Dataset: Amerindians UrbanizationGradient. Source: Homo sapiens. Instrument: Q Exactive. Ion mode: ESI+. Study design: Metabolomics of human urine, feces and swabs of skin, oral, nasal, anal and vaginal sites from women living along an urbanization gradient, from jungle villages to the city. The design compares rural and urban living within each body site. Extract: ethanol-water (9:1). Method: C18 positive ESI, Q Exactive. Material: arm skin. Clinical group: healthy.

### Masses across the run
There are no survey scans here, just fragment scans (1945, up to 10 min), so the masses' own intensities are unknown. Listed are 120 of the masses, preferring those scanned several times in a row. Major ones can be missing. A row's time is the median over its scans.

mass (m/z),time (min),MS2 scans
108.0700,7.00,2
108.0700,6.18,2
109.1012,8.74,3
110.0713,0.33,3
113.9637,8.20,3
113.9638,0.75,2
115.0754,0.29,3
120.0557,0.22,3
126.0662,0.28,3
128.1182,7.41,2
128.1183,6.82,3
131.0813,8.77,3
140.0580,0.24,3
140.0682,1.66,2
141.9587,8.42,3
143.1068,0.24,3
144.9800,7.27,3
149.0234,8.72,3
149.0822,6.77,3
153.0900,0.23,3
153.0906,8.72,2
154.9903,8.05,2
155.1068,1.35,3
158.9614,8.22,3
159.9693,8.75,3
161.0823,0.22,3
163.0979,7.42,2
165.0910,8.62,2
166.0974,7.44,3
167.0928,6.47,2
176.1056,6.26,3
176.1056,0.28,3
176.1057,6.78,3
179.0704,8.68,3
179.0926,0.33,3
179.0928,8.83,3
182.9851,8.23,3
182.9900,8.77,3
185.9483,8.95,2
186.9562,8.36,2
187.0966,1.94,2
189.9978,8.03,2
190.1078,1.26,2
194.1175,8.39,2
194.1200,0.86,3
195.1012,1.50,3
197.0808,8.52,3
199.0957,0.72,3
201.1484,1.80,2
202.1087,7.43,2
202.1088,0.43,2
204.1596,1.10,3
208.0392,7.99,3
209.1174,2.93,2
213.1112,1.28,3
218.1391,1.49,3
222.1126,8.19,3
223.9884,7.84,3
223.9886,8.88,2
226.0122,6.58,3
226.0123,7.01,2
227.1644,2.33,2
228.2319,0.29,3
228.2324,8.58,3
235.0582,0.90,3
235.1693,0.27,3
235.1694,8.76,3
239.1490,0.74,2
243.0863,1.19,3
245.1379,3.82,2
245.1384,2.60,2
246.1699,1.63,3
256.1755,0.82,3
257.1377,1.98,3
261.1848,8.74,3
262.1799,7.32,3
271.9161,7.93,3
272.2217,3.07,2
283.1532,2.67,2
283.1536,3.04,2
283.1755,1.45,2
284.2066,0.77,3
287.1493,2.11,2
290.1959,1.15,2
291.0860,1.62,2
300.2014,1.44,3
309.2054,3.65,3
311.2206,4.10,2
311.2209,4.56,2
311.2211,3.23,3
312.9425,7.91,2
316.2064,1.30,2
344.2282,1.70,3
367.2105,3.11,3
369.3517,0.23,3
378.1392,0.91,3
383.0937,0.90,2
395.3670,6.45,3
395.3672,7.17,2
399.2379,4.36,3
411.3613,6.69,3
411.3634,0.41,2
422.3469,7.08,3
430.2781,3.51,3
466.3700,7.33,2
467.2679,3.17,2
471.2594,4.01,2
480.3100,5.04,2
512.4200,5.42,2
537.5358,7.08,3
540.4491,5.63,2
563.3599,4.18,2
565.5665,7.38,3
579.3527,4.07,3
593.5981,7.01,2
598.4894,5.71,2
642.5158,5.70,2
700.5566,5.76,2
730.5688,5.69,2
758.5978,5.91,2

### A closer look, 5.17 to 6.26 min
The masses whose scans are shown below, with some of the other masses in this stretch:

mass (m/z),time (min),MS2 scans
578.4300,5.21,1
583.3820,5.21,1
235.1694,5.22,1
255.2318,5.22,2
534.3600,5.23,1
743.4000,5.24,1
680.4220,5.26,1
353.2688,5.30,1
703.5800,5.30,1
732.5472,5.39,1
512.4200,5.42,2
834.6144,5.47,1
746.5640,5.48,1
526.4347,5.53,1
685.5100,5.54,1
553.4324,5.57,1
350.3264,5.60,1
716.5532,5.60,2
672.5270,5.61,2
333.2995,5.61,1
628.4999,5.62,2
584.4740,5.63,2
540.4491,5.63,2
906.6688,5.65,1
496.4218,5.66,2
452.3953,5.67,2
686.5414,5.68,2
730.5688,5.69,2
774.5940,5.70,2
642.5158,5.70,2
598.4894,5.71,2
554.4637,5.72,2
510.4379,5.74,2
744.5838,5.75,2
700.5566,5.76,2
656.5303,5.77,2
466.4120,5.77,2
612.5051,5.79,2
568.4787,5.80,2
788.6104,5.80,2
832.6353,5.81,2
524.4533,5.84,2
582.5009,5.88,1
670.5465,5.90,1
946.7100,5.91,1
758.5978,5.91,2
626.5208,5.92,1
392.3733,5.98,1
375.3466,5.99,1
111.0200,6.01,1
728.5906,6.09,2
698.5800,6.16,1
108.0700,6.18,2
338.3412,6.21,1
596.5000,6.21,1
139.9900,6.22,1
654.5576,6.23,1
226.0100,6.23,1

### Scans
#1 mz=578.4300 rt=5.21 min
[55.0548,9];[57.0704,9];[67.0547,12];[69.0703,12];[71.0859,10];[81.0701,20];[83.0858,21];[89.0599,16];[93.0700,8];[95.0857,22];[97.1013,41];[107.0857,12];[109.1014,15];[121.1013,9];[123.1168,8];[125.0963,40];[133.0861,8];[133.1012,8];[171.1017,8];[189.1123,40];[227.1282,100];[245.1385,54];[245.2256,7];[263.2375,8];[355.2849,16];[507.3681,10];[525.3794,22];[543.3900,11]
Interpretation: Likely formula C30H56O9 ([M+NH4]+, ion C30H60NO9+). Confidence 1.00. Likely class: Fatty Acyls.
Assigned peaks:
- 55.0548: C4H7+
- 57.0704: C4H9+
- 67.0547: C5H7+
- 69.0703: C5H9+
- 71.0859: C5H11+
- 81.0701: C6H9+
- 83.0858: C6H11+
- 89.0599: C4H9O2+
- 93.0700: C7H9+
- 95.0857: C7H11+
- 97.1013: C7H13+
- 107.0857: C8H11+
- 109.1014: C8H13+
- 123.1168: C9H15+
- 133.0861: C6H13O3+
- 133.1012: C10H13+
- 171.1017: C9H15O3+
- 189.1123: C9H17O4+
- 227.1282: C12H19O4+
- 245.1385: C12H21O5+
- 245.2256: C18H29+
- 263.2375: C18H31O+
- 355.2849: C21H39O4+
- 507.3681: C30H51O6+
- 525.3794: C30H53O7+ (2 H2O + NH3 lost)
- 543.3900: C30H55O8+ (H2O + NH3 lost)

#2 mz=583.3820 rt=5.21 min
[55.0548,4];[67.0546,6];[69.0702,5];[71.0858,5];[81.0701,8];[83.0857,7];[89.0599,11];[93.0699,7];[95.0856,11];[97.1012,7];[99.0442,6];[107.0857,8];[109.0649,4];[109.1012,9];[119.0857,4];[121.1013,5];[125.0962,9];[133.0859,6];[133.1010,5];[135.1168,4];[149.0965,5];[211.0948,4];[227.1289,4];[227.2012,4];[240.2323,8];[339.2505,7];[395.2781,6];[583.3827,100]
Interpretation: Likely formula C30H56O9 ([M+Na]+, ion C30H56NaO9+). Confidence 0.93. Likely class: Fatty Acyls. This ion alone may not settle the call.
Assigned peaks:
- 55.0548: C4H7+
- 67.0546: C5H7+
- 69.0702: C5H9+
- 71.0858: C5H11+
- 81.0701: C6H9+
- 83.0857: C6H11+
- 89.0599: C4H9O2+
- 93.0699: C7H9+
- 95.0856: C7H11+
- 97.1012: C7H13+
- 99.0442: C5H7O2+
- 107.0857: C8H11+
- 109.0649: C7H9O+
- 109.1012: C8H13+
- 119.0857: C9H11+
- 133.0859: C6H13O3+
- 133.1010: C10H13+
- 135.1168: C10H15+
- 149.0965: C10H13O+
- 211.0948: C9H16NaO4+
- 227.1289: C12H19O4+
- 227.2012: C14H27O2+
- 339.2505: C18H36NaO4+
- 583.3827: C30H56NaO9+ (precursor)

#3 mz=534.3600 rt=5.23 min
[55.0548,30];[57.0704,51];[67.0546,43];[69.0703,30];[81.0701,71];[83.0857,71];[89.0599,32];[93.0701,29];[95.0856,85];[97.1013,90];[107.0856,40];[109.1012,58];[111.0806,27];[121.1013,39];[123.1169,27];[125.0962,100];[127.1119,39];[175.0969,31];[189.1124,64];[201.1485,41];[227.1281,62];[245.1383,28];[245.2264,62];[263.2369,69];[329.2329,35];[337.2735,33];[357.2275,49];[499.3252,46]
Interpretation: Likely formula C27H48O9 ([M+NH4]+, ion C27H52NO9+). Confidence 0.90.
Assigned peaks:
- 55.0548: C4H7+
- 57.0704: C4H9+
- 67.0546: C5H7+
- 69.0703: C5H9+
- 81.0701: C6H9+
- 83.0857: C6H11+
- 89.0599: C4H9O2+
- 93.0701: C7H9+
- 95.0856: C7H11+
- 97.1013: C7H13+
- 107.0856: C8H11+
- 109.1012: C8H13+
- 111.0806: C7H11O+
- 123.1169: C9H15+
- 127.1119: C8H15O+
- 175.0969: C8H15O4+
- 189.1124: C9H17O4+
- 201.1485: C11H21O3+
- 227.1281: C12H19O4+
- 245.1383: C12H21O5+
- 245.2264: C18H29+
- 263.2369: C18H31O+
- 329.2329: C18H33O5+
- 337.2735: C21H37O3+ (C6H15NO6 lost)
- 357.2275: C19H33O6+ (C8H19NO3 lost)
- 499.3252: C27H47O8+ (H2O + NH3 lost)

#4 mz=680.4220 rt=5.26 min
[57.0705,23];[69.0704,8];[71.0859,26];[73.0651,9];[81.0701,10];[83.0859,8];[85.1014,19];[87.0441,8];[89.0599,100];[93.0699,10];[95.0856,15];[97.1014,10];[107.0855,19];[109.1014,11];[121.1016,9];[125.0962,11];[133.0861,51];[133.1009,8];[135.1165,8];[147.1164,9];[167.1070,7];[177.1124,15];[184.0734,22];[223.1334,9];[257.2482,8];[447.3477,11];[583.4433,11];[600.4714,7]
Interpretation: Likely formula C30H62O13S ([M+NH4]+, ion C30H66NO13S+). Confidence 0.91. Likely class: Organic sulfuric acids and derivatives.
Assigned peaks:
- 57.0705: C4H9+
- 69.0704: C5H9+
- 71.0859: C5H11+
- 73.0651: C4H9O+
- 81.0701: C6H9+
- 83.0859: C6H11+
- 85.1014: C6H13+
- 87.0441: C4H7O2+
- 89.0599: C4H9O2+
- 93.0699: C7H9+
- 95.0856: C7H11+
- 97.1014: C7H13+
- 107.0855: C8H11+
- 109.1014: C8H13+
- 133.0861: C6H13O3+
- 133.1009: C10H13+
- 135.1165: C10H15+
- 147.1164: C11H15+
- 167.1070: C10H15O2+
- 177.1124: C8H17O4+
- 223.1334: C13H19O3+
- 257.2482: C16H33O2+
- 583.4433: C30H63O10+ (H3NO3S lost)
Candidates for C30H62O13S [M+NH4]+, with the chance of each:
- CCCCCCCCCCCCOCCOCCOCCOCCOCCOCCOCCOCCOCCOS(=O)(=O)O: 0.55
- not listed: 0.45

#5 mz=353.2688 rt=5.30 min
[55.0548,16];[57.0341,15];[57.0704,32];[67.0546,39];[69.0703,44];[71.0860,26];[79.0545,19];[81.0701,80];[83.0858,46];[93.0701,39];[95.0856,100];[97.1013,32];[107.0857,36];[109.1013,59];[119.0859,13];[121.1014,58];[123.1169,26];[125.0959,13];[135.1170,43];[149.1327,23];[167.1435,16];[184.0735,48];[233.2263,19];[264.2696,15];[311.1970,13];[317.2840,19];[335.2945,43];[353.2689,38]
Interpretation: Level 3: C21H36O4 | [M+H]+ | MG 18:3 or isomer. Double-bond position and branching are not determined. Belongs to monoacylglycerol.
Assigned peaks:
- 55.0548: C4H7+
- 57.0341: C3H5O+
- 57.0704: C4H9+
- 67.0546: C5H7+
- 69.0703: C5H9+
- 79.0545: C6H7+
- 81.0701: C6H9+
- 83.0858: C6H11+
- 93.0701: C7H9+
- 95.0856: C7H11+
- 97.1013: C7H13+
- 107.0857: C8H11+
- 109.1013: C8H13+
- 119.0859: C9H11+
- 123.1169: C9H15+
- 135.1170: C10H15+
- 149.1327: C11H17+
- 233.2263: C17H29+ (C4H8O4 lost)
- 353.2689: C21H37O4+ (precursor)

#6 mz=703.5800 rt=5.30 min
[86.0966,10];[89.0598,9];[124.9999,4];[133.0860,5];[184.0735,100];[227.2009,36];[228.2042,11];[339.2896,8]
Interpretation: Fragments with one fitting formula: 89.0598 C4H9O2+, 86.0966 C5H12N+.

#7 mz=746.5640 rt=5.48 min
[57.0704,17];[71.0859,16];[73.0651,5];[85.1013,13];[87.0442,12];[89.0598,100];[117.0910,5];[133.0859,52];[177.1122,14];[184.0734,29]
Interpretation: Likely formula C37H76O13 ([M+NH4]+, ion C37H80NO13+). Confidence 0.93. Likely class: Organooxygen compounds.
Assigned peaks:
- 57.0704: C4H9+
- 71.0859: C5H11+
- 73.0651: C4H9O+
- 85.1013: C6H13+
- 87.0442: C4H7O2+
- 89.0598: C4H9O2+
- 117.0910: C6H13O2+
- 133.0859: C6H13O3+
- 177.1122: C8H17O4+
Candidates for C37H76O13 [M+NH4]+, with the chance of each:
- CCCCCCCCCCCCCOCCOCCOCCOCCOCCOCCOCCOCCOCCOCCOCCOCCO: 0.43
- CC(C)CCCCCCCCCCOCCOCCOCCOCCOCCOCCOCCOCCOCCOCCOCCOCCO: 0.05
- not listed: 0.52

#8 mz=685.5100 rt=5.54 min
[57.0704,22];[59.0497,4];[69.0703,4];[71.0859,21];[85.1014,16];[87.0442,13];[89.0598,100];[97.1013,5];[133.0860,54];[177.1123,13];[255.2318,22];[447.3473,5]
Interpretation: Likely formula C35H72O12 ([M+H]+, ion C35H73O12+). Confidence 0.97. Likely class: Organooxygen compounds.
Assigned peaks:
- 57.0704: C4H9+
- 59.0497: C3H7O+
- 69.0703: C5H9+
- 71.0859: C5H11+
- 85.1014: C6H13+
- 87.0442: C4H7O2+
- 89.0598: C4H9O2+
- 97.1013: C7H13+
- 133.0860: C6H13O3+
- 177.1123: C8H17O4+
- 255.2318: C16H31O2+

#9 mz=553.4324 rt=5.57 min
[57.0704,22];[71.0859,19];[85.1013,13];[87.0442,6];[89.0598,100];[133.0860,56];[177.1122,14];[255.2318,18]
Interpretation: Likely formula C29H60O9 ([M+H]+, ion C29H61O9+). Confidence 0.98. Likely class: Organooxygen compounds.
Assigned peaks:
- 57.0704: C4H9+
- 71.0859: C5H11+
- 85.1013: C6H13+
- 87.0442: C4H7O2+
- 89.0598: C4H9O2+
- 133.0860: C6H13O3+
- 177.1122: C8H17O4+
- 255.2318: C16H31O2+
Candidates for C29H60O9 [M+H]+, with the chance of each:
- CCCCCCCCCCCCCOCCOCCOCCOCCOCCOCCOCCOCCO: 0.27
- CCCCCCC(C)CCCCCOCCOCCOCCOCCOCCOCCOCCOCCO (in silico): 0.03
- not listed: 0.70

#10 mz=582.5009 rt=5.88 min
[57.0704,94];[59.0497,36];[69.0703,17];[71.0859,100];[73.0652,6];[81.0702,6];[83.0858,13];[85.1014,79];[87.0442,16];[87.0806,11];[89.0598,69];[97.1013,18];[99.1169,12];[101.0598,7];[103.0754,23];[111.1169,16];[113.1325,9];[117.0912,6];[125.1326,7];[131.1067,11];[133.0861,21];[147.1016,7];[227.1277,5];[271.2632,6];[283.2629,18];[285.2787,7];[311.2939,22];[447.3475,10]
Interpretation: Fragments with one fitting formula: 125.1326 C9H17+, 113.1325 C8H17+, 111.1169 C8H15+, 99.1169 C7H15+, 97.1013 C7H13+, 89.0598 C4H9O2+, 87.0806 C5H11O+, 87.0442 C4H7O2+, 85.1014 C6H13+, 83.0858 C6H11+, 81.0702 C6H9+, 73.0652 C4H9O+, 71.0859 C5H11+, 69.0703 C5H9+, 59.0497 C3H7O+, 57.0704 C4H9+. Often a marker: 89.0598 (polyethylene glycol unit); isomers are possible.

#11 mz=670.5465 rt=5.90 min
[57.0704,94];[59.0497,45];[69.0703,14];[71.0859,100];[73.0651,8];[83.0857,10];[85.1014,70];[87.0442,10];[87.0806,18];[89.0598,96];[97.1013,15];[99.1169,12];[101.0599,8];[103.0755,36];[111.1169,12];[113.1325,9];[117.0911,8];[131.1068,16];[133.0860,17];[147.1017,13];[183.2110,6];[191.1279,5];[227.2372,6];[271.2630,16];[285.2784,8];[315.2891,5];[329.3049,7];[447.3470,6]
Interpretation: Likely formula C35H72O10 ([M+NH4]+, ion C35H76NO10+). Confidence 0.97. Likely class: Organooxygen compounds.
Assigned peaks:
- 57.0704: C4H9+
- 59.0497: C3H7O+
- 69.0703: C5H9+
- 71.0859: C5H11+
- 73.0651: C4H9O+
- 83.0857: C6H11+
- 85.1014: C6H13+
- 87.0442: C4H7O2+
- 87.0806: C5H11O+
- 97.1013: C7H13+
- 99.1169: C7H15+
- 101.0599: C5H9O2+
- 103.0755: C5H11O2+
- 111.1169: C8H15+
- 113.1325: C8H17+
- 117.0911: C6H13O2+
- 131.1068: C7H15O2+
- 147.1017: C7H15O3+
- 183.2110: C13H27+
- 191.1279: C9H19O4+
- 227.2372: C15H31O+
- 271.2630: C17H35O2+
- 285.2784: C18H37O2+
- 315.2891: C19H39O3+
- 329.3049: C20H41O3+
Candidates for C35H72O10 [M+NH4]+, with the chance of each:
- CCCCCCCCCCCCOCC(C)OCC(C)OCC(C)OCC(C)OCC(C)OCCOCCOCCOCCO: 0.49
- not listed: 0.51

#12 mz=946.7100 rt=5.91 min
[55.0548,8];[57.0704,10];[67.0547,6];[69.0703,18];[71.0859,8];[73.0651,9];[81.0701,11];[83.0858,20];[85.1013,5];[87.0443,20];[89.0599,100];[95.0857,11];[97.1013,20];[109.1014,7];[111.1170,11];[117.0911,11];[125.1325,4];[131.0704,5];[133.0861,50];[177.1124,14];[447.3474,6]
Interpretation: Tentatively CCCCCCCCC=CCCCCCCCCOCCOCCOCCOCCOCCOCCOCCOCCOCCOCCOCCOCCOCCOCCOCCO or a related isomer (C48H96O16, [M+NH4]+). Confidence 0.51.
Assigned peaks:
- 55.0548: C4H7+
- 57.0704: C4H9+
- 67.0547: C5H7+
- 69.0703: C5H9+
- 71.0859: C5H11+
- 73.0651: C4H9O+
- 81.0701: C6H9+
- 83.0858: C6H11+
- 85.1013: C6H13+
- 87.0443: C4H7O2+
- 89.0599: C4H9O2+
- 95.0857: C7H11+
- 97.1013: C7H13+
- 109.1014: C8H13+
- 111.1170: C8H15+
- 117.0911: C6H13O2+
- 125.1325: C9H17+
- 131.0704: C6H11O3+
- 133.0861: C6H13O3+
- 177.1124: C8H17O4+
- 447.3474: C28H47O4+
Candidates for C48H96O16 [M+NH4]+, with the chance of each:
- CCCCCCCCC=CCCCCCCCCOCCOCCOCCOCCOCCOCCOCCOCCOCCOCCOCCOCCOCCOCCOCCO: 0.38
- not listed: 0.62

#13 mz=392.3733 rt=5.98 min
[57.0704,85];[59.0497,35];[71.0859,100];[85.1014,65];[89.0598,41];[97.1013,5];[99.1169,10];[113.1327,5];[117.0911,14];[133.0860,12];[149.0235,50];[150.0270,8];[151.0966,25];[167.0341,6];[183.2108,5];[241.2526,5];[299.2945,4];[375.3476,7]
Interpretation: Likely formula C22H46O4 ([M+NH4]+, ion C22H50NO4+). Confidence 0.93. Likely class: Organooxygen compounds.
Assigned peaks:
- 57.0704: C4H9+
- 59.0497: C3H7O+
- 71.0859: C5H11+
- 85.1014: C6H13+
- 97.1013: C7H13+
- 99.1169: C7H15+
- 113.1327: C8H17+
- 117.0911: C6H13O2+
- 151.0966: C6H15O4+
- 183.2108: C13H27+
- 299.2945: C19H39O2+
- 375.3476: C22H47O4+ (NH3 lost)
Candidates for C22H46O4 [M+NH4]+, with the chance of each:
- CCCCCCCCCCCCCOCC(C)OCC(C)OCC(C)O (in silico): 0.10
- not listed: 0.90

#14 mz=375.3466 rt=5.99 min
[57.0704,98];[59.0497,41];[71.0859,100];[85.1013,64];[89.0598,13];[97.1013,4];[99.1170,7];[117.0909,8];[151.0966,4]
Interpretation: Appears at about the same time as scan 13, and the two masses fit one molecule, C22H46O4, as [M+NH4]+ there and [M+H]+ here. That would make the ion C22H47O4+.
Assigned peaks:
- 57.0704: C4H9+
- 71.0859: C5H11+
- 85.1013: C6H13+
- 97.1013: C7H13+
- 99.1170: C7H15+

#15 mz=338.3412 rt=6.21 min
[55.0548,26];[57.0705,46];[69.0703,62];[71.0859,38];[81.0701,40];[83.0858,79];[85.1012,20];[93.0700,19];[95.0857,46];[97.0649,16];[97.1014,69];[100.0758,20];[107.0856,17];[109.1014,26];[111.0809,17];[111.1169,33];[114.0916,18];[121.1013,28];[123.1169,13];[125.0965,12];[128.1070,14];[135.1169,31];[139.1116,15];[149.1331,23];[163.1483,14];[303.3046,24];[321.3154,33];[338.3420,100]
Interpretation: Likely formula C22H43NO ([M+H]+, ion C22H44NO+). Confidence 0.95. Likely class: Fatty Acyls.
Assigned peaks:
- 55.0548: C4H7+
- 57.0705: C4H9+
- 69.0703: C5H9+
- 71.0859: C5H11+
- 81.0701: C6H9+
- 83.0858: C6H11+
- 85.1012: C6H13+
- 93.0700: C7H9+
- 95.0857: C7H11+
- 97.0649: C6H9O+
- 97.1014: C7H13+
- 100.0758: C5H10NO+
- 107.0856: C8H11+
- 109.1014: C8H13+
- 111.0809: C7H11O+
- 111.1169: C8H15+
- 114.0916: C6H12NO+
- 123.1169: C9H15+
- 128.1070: C7H14NO+
- 135.1169: C10H15+
- 139.1116: C9H15O+ (C13H29N lost)
- 149.1331: C11H17+
- 163.1483: C12H19+
- 303.3046: C22H39+ (H2O + NH3 lost)
- 321.3154: C22H41O+ (NH3 lost)
- 338.3420: C22H44NO+ (precursor)

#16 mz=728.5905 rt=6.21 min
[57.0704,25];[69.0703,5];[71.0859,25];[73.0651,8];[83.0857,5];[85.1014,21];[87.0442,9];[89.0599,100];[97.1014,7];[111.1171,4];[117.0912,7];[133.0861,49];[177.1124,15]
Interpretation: Tentatively CCCCCCCCCCCCCCCCCCOCCOCCOCCOCCOCCOCCOCCOCCOCCOCCO or a related isomer (C38H78O11, [M+NH4]+). Confidence 0.69. Likely class: Organooxygen compounds.
Assigned peaks:
- 57.0704: C4H9+
- 69.0703: C5H9+
- 71.0859: C5H11+
- 73.0651: C4H9O+
- 83.0857: C6H11+
- 85.1014: C6H13+
- 87.0442: C4H7O2+
- 97.1014: C7H13+
- 111.1171: C8H15+
- 117.0912: C6H13O2+

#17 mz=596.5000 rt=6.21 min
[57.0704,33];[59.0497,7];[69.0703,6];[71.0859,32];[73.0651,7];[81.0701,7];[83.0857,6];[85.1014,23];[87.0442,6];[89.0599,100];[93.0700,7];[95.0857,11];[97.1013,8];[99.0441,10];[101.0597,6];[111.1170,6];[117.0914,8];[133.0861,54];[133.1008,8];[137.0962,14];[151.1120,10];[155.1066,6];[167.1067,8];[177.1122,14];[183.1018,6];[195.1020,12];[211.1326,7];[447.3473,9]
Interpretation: Fragments with one fitting formula: 151.1120 C10H15O+, 133.1008 C10H13+, 117.0914 C6H13O2+, 111.1170 C8H15+, 97.1013 C7H13+, 95.0857 C7H11+, 93.0700 C7H9+, 89.0599 C4H9O2+, 87.0442 C4H7O2+, 85.1014 C6H13+, 83.0857 C6H11+, 81.0701 C6H9+, 73.0651 C4H9O+, 71.0859 C5H11+, 69.0703 C5H9+, 59.0497 C3H7O+, 57.0704 C4H9+. Often a marker: 89.0599 (polyethylene glycol unit); isomers are possible.

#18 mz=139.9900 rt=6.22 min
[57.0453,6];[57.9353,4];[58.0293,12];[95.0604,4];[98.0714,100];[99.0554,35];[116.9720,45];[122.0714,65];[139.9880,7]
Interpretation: No annotation.

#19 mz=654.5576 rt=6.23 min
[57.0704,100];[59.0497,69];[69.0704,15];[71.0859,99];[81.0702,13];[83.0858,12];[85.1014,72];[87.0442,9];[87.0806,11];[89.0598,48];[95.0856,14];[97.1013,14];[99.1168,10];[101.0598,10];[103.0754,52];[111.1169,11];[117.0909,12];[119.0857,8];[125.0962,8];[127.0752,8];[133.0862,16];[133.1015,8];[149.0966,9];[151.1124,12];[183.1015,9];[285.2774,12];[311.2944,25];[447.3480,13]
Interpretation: Fragments with one fitting formula: 151.1124 C10H15O+, 149.0966 C10H13O+, 133.1015 C10H13+, 133.0862 C6H13O3+, 119.0857 C9H11+, 111.1169 C8H15+, 99.1168 C7H15+, 97.1013 C7H13+, 95.0856 C7H11+, 89.0598 C4H9O2+, 87.0806 C5H11O+, 87.0442 C4H7O2+, 85.1014 C6H13+, 83.0858 C6H11+, 81.0702 C6H9+, 71.0859 C5H11+, 69.0704 C5H9+, 59.0497 C3H7O+, 57.0704 C4H9+. Often a marker: 133.0862 (polyethylene glycol unit), 89.0598 (polyethylene glycol unit); isomers are possible.

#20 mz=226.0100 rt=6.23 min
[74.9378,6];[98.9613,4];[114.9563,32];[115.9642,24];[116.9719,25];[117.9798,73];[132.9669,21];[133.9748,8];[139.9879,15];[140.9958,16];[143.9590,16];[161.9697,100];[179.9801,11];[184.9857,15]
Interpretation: Reads as inorganic or metal-containing ion. Confidence 0.80.

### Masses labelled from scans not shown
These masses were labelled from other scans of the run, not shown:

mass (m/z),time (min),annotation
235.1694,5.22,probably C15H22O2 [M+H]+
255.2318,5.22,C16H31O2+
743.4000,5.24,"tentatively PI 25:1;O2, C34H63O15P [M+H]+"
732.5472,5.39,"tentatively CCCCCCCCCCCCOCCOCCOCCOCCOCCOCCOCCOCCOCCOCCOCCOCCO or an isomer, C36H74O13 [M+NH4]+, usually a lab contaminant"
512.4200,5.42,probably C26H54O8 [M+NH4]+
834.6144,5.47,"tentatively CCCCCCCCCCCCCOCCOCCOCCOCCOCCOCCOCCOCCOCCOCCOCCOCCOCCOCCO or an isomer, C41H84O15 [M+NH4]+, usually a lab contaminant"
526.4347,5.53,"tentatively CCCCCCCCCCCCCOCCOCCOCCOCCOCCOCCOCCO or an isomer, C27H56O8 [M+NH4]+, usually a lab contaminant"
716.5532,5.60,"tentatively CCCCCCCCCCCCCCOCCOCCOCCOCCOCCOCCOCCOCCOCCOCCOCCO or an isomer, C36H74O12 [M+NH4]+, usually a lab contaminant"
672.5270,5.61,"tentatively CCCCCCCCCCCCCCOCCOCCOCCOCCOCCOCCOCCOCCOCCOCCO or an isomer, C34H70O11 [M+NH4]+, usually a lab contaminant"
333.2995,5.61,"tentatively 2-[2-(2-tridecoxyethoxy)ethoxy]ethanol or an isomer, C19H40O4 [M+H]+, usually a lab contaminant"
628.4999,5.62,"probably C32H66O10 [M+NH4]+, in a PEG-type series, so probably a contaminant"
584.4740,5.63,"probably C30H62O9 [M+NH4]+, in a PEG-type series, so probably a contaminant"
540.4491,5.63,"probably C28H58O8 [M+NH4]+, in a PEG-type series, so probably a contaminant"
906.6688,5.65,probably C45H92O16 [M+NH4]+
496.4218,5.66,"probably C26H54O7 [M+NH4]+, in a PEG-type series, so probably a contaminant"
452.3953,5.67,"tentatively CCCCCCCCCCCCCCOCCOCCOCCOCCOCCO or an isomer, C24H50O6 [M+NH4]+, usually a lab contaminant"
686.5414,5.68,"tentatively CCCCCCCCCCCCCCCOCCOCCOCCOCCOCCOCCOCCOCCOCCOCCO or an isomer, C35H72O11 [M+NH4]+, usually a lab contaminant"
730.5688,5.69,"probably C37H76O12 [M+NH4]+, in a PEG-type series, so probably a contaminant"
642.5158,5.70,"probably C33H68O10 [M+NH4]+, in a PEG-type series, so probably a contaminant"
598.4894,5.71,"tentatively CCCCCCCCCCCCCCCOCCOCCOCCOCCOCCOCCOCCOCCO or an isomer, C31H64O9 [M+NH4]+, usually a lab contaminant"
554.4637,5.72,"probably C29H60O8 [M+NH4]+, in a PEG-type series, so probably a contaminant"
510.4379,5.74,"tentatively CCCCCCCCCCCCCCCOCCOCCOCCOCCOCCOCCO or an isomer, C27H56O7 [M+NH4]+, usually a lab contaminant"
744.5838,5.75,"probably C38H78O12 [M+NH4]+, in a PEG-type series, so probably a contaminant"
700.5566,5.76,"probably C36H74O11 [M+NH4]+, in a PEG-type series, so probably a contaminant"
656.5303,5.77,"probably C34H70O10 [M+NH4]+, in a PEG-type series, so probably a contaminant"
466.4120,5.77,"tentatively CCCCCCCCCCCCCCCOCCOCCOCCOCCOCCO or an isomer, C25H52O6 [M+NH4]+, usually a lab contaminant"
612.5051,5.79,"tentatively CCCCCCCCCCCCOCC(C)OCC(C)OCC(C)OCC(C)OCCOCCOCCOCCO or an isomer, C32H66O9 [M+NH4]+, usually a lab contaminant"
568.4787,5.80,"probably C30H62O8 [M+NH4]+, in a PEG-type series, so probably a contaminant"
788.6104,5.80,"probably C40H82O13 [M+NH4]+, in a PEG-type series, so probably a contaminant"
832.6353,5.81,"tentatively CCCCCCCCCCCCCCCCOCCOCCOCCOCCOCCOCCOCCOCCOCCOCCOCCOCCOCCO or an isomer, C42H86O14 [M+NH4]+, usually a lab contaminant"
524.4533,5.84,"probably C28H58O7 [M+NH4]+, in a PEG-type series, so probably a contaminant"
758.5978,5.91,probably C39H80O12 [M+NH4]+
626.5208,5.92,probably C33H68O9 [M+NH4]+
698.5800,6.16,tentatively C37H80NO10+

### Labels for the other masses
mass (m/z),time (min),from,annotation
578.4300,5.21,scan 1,probably C30H56O9 [M+NH4]+
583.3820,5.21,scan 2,probably C30H56O9 [M+Na]+
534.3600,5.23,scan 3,probably C27H48O9 [M+NH4]+
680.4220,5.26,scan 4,probably C30H62O13S [M+NH4]+
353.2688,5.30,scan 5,"tentatively MG 18:3 or an isomer, C21H36O4 [M+H]+"
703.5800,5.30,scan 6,unknown
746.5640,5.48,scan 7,probably C37H76O13 [M+NH4]+
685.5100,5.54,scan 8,probably C35H72O12 [M+H]+
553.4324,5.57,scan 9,"probably C29H60O9 [M+H]+, in a PEG-type series, so probably a contaminant"
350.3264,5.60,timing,"probably [M+NH4]+ of the molecule that gives 333.2995 (tentatively 2-[2-(2-tridecoxyethoxy)ethoxy]ethanol or an isomer), usually a lab contaminant"
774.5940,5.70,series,"probably a PEG-type polymer or detergent, in a series 44.026 Da apart in neutral mass"
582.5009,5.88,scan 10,unknown
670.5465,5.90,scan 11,probably C35H72O10 [M+NH4]+
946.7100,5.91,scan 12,"tentatively CCCCCCCCC=CCCCCCCCCOCCOCCOCCOCCOCCOCCOCCOCCOCCOCCOCCOCCOCCOCCOCCO or an isomer, C48H96O16 [M+NH4]+, usually a lab contaminant"
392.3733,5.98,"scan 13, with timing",probably [M+NH4]+ of the molecule that gives 375.3466 (C22H46O4)
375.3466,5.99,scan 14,probably C22H46O4 [M+H]+
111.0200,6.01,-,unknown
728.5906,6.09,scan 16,"tentatively CCCCCCCCCCCCCCCCCCOCCOCCOCCOCCOCCOCCOCCOCCOCCOCCO or an isomer, C38H78O11 [M+NH4]+, usually a lab contaminant"
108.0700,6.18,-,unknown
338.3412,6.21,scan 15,probably C22H43NO [M+H]+
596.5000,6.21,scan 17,unknown
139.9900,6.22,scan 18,unknown
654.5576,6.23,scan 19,unknown
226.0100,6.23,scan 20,probably an inorganic or metal-containing ion

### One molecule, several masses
- At 5.61 min, 2 masses probably come from one molecule, tentatively 2-[2-(2-tridecoxyethoxy)ethoxy]ethanol or an isomer (C19H40O4), usually a lab contaminant: 333.2995 [M+H]+ and 350.3264 [M+NH4]+.
- At 5.99 min, 2 masses probably come from one molecule, C22H46O4: 375.3466 [M+H]+ and 392.3733 [M+NH4]+.